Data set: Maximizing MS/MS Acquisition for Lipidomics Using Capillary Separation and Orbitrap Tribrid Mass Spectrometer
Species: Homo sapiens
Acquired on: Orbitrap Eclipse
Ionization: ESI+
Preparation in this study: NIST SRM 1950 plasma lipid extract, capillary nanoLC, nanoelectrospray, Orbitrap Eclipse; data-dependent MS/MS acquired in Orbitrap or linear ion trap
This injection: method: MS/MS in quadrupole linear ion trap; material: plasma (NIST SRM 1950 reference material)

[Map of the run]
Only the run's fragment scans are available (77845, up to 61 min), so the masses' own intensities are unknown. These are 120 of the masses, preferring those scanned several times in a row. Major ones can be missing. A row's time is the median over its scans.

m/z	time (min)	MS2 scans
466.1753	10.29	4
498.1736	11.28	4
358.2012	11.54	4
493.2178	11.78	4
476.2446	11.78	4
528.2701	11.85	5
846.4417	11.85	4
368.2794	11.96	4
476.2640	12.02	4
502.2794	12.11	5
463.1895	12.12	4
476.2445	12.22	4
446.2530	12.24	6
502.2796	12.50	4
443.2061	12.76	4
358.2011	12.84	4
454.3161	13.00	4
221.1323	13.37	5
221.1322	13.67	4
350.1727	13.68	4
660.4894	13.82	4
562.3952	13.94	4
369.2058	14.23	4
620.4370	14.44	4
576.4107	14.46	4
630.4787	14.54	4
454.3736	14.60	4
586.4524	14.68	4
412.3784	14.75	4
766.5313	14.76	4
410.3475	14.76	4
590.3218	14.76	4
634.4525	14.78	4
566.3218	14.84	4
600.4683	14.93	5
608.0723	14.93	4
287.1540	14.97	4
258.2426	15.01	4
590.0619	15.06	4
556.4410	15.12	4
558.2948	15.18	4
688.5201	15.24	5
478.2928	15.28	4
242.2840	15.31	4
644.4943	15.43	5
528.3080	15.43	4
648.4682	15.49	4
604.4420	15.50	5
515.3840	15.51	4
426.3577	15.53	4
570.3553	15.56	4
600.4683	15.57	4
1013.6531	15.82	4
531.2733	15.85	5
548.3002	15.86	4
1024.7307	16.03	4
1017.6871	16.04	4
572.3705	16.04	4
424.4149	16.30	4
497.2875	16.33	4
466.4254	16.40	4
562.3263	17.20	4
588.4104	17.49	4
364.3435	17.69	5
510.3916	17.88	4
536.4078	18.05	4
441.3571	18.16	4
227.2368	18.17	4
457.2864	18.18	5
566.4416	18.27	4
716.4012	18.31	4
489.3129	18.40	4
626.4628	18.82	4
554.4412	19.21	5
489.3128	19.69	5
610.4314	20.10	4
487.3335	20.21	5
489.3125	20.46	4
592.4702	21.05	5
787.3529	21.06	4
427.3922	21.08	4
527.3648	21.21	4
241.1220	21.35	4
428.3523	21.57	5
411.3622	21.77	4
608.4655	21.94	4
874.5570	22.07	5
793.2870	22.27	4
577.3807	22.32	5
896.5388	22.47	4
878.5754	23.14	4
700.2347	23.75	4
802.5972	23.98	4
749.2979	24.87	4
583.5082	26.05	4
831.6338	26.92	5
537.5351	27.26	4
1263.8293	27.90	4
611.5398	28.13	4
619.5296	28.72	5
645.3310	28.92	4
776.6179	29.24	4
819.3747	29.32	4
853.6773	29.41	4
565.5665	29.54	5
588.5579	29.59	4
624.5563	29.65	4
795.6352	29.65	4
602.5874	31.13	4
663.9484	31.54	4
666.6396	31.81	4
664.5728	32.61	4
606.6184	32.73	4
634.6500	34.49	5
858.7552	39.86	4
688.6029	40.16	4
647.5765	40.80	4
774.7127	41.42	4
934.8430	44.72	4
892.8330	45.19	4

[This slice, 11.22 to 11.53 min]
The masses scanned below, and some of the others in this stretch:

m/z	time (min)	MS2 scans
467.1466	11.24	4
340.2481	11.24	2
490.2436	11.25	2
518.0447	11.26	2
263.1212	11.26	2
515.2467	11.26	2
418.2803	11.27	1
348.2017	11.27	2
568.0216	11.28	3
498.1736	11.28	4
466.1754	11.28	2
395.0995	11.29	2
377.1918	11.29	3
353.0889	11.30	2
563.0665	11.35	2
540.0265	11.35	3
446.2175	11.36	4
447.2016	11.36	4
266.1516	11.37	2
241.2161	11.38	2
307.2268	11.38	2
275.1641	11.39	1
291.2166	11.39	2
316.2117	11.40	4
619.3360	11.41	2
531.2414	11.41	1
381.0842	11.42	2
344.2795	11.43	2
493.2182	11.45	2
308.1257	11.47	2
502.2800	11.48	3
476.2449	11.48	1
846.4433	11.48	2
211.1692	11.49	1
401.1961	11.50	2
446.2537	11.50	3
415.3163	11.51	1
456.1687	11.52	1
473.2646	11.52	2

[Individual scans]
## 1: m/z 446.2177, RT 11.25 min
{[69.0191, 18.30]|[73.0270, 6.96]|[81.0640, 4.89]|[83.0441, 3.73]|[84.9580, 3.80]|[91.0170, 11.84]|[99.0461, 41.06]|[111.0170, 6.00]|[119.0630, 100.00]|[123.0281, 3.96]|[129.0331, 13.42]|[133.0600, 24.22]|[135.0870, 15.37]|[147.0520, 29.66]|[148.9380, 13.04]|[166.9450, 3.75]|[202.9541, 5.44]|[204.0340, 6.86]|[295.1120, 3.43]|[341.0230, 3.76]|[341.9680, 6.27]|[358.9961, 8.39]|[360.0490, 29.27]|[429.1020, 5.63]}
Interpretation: Best ion formula, uncertain: C24H32NO7+. This scan alone may not settle the call. Much of the strong signal is not assigned to this ion.

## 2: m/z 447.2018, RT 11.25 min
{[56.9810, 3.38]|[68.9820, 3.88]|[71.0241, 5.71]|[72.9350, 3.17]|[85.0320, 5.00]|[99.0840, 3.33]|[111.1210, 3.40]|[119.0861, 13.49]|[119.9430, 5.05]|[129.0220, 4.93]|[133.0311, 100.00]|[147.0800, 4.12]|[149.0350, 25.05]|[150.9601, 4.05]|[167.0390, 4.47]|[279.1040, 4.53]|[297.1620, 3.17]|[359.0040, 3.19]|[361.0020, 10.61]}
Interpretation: Ion formula C24H31O8+; adduct and structure open. This scan alone may not settle the call. Much of the strong signal is not assigned to this ion.

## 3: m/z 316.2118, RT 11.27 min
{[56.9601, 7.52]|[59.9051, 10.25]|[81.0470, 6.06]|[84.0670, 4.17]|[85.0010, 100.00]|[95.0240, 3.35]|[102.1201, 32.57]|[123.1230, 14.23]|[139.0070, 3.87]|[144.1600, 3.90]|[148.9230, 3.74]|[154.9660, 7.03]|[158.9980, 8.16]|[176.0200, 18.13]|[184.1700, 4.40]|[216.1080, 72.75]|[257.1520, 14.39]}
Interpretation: Ion formula C16H30NO5+; adduct and structure open. This scan alone may not settle the call. Much of the strong signal is not assigned to this ion.

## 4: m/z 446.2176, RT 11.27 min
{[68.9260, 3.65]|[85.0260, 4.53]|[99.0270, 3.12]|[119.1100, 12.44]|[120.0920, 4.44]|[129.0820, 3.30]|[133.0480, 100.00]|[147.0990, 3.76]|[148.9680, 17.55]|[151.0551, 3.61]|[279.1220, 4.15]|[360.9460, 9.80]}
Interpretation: Best ion formula, uncertain: C24H32NO7+. This scan alone may not settle the call.

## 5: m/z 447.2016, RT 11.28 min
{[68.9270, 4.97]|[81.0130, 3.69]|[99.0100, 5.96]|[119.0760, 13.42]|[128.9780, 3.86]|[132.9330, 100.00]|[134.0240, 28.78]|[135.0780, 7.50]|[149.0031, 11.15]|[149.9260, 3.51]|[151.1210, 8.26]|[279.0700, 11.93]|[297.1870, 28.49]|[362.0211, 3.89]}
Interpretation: Ion formula C24H31O8+; adduct and structure open. This scan alone may not settle the call. Much of the strong signal is not assigned to this ion.

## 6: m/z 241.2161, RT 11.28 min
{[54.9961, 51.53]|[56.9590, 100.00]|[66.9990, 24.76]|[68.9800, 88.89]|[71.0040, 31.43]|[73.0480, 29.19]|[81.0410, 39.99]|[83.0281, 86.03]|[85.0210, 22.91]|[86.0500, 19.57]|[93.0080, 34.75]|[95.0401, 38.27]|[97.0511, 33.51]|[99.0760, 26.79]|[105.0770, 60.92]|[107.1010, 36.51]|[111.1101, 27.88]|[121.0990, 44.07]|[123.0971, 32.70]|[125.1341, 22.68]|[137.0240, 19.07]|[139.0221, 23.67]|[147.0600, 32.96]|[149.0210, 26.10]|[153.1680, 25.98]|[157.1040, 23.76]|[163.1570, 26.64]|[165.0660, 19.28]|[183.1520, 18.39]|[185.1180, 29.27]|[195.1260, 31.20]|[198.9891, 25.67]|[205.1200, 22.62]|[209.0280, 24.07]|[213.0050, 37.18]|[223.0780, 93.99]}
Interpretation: Best ion formula, uncertain: C15H29O2+. Much of the strong signal is not assigned to this ion.

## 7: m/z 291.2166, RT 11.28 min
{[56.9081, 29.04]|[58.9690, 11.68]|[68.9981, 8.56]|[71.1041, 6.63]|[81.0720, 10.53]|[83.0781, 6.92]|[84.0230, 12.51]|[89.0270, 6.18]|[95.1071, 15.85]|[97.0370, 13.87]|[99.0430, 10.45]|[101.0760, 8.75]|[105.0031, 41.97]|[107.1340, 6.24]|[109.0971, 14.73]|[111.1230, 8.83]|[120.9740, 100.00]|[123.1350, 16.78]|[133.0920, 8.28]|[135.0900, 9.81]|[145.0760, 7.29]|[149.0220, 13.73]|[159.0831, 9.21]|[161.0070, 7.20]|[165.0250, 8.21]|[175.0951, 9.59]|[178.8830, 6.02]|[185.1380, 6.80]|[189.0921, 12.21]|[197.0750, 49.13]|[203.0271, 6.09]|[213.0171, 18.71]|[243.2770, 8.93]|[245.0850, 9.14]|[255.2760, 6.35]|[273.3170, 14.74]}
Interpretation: Formula: undetermined. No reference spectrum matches.

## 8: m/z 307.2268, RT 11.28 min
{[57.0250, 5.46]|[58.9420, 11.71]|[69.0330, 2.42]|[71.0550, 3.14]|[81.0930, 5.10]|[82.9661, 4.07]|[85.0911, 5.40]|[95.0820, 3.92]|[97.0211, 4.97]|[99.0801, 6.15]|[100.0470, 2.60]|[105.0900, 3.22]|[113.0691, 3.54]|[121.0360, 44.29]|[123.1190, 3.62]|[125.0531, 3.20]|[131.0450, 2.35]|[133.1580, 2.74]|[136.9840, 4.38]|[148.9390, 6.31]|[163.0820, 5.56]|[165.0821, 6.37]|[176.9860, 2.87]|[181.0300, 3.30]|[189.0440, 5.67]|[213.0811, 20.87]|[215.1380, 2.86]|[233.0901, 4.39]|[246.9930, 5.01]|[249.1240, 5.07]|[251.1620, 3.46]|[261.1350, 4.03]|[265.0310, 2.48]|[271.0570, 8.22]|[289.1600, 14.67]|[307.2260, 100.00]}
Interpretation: Best ion formula, uncertain: C19H31O3+.

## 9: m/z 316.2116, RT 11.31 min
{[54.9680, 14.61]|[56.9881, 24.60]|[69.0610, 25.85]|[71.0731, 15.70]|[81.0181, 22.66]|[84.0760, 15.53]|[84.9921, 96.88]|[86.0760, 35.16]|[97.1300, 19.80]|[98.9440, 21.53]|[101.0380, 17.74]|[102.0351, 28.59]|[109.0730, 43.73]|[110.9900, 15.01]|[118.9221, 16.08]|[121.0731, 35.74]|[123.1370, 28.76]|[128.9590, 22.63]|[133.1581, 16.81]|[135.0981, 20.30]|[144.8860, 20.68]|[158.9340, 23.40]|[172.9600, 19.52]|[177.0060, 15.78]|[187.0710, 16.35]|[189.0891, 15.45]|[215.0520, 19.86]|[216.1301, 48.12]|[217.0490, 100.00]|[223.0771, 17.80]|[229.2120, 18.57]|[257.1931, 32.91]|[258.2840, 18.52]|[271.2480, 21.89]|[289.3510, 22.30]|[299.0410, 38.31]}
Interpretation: Ion formula C16H30NO5+; adduct and structure open. This scan alone may not settle the call. Much of the strong signal is not assigned to this ion.

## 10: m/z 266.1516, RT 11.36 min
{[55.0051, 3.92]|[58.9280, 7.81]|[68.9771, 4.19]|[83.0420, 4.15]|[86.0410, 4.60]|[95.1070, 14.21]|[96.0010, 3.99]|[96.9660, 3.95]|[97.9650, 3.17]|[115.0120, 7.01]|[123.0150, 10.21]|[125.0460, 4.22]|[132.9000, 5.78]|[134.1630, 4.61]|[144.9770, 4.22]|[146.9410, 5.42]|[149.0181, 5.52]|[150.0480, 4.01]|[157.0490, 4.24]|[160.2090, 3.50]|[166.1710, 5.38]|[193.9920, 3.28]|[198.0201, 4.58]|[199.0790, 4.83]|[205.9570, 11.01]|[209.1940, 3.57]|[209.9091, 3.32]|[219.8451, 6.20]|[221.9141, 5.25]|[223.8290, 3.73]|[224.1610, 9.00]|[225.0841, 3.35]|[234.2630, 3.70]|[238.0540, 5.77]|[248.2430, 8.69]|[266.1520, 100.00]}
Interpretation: Best ion formula, uncertain: C13H25KNO2+. This ion alone may not settle the call.

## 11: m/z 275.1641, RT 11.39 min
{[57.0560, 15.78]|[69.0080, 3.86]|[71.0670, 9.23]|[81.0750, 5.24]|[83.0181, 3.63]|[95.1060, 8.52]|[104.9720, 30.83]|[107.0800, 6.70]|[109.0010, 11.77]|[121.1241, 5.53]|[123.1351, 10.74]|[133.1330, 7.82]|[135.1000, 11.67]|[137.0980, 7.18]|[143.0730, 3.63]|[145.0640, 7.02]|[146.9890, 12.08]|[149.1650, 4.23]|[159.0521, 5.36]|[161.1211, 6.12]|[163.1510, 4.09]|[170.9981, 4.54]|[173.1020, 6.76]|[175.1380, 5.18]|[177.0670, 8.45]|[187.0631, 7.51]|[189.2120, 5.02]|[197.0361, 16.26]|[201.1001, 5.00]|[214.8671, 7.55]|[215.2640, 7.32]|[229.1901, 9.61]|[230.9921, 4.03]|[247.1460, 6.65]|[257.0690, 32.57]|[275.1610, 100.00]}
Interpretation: Formula: undetermined. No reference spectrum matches.

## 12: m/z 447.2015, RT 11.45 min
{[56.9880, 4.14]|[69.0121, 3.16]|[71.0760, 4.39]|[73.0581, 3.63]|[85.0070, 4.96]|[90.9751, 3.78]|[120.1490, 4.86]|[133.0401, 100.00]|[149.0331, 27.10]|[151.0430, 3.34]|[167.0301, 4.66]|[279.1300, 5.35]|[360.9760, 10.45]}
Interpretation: Best ion formula, uncertain: C24H31O8+. This scan alone may not settle the call. Much of the strong signal is not assigned to this ion.

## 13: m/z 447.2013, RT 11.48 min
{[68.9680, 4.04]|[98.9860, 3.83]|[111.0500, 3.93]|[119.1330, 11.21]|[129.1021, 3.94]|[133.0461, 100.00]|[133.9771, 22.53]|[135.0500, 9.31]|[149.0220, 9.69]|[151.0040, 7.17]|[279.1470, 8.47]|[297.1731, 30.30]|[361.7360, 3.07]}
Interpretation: Best ion formula, uncertain: C24H31O8+. This scan alone may not settle the call. Much of the strong signal is not assigned to this ion.

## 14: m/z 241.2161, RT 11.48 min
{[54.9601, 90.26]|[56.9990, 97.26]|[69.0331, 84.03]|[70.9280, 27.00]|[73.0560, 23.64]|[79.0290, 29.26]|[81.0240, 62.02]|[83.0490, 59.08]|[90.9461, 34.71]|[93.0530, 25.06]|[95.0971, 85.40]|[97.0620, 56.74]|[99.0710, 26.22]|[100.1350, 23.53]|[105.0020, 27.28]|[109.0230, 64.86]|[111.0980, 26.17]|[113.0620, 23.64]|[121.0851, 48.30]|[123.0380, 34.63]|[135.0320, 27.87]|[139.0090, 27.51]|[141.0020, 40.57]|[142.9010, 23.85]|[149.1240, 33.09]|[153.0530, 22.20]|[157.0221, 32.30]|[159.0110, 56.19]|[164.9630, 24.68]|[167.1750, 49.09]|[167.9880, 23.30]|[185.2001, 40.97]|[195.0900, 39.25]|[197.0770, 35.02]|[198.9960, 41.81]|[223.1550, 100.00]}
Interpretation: Best ion formula, uncertain: C15H29O2+. Much of the strong signal is not assigned to this ion.

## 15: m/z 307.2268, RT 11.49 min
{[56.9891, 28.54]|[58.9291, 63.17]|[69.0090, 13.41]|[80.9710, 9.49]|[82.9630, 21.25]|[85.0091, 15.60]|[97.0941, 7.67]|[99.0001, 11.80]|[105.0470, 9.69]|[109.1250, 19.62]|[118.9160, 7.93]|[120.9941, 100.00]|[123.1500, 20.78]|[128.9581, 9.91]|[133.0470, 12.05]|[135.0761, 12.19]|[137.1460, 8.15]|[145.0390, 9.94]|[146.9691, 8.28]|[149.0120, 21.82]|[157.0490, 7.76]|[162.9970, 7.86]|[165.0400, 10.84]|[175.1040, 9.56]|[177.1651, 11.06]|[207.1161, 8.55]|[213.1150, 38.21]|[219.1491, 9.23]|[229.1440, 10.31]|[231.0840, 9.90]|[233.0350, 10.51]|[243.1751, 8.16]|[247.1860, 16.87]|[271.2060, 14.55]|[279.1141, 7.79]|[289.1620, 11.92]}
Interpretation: Best ion formula, uncertain: C19H31O3+. Much of the strong signal is not assigned to this ion.

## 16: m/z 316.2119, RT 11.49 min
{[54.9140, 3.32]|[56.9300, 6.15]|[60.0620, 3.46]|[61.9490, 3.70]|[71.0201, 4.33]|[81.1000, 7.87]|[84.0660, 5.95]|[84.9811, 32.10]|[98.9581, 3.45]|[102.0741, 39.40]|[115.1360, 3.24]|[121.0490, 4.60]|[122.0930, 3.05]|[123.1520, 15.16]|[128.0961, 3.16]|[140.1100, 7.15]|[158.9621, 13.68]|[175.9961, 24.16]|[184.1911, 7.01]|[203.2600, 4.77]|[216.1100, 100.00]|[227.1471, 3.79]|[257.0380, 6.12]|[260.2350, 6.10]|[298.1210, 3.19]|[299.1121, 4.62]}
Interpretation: Best ion formula, uncertain: C16H30NO5+. This scan alone may not settle the call. Much of the strong signal is not assigned to this ion.

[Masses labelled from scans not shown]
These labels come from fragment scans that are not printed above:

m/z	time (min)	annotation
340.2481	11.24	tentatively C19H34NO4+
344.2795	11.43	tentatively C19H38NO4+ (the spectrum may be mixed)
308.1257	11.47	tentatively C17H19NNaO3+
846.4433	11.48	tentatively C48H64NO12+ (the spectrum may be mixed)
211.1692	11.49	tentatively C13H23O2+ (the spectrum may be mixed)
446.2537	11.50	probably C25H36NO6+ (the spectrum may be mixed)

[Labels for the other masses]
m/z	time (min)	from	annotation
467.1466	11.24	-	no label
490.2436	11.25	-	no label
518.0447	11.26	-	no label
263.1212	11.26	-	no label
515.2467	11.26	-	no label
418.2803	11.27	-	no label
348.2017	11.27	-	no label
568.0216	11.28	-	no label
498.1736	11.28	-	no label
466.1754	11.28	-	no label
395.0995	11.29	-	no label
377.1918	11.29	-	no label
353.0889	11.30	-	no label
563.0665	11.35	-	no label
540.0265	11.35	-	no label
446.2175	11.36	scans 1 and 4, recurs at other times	tentatively C24H32NO7+ (the spectrum may be mixed) (perhaps background, or a peak's tail)
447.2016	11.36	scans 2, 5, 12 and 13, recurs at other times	probably C24H31O8+ (the spectrum may be mixed) (perhaps background, or a peak's tail)
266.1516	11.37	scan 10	tentatively C13H25KNO2+
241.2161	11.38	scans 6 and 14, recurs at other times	tentatively C15H29O2+ (the spectrum may be mixed) (perhaps background, or a peak's tail)
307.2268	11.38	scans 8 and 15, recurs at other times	tentatively C19H31O3+ (perhaps background, or a peak's tail)
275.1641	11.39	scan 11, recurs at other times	no label (perhaps background, or a peak's tail)
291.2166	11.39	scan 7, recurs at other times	no label (perhaps background, or a peak's tail)
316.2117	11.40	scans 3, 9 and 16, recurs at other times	probably C16H30NO5+ (the spectrum may be mixed) (perhaps background, or a peak's tail)
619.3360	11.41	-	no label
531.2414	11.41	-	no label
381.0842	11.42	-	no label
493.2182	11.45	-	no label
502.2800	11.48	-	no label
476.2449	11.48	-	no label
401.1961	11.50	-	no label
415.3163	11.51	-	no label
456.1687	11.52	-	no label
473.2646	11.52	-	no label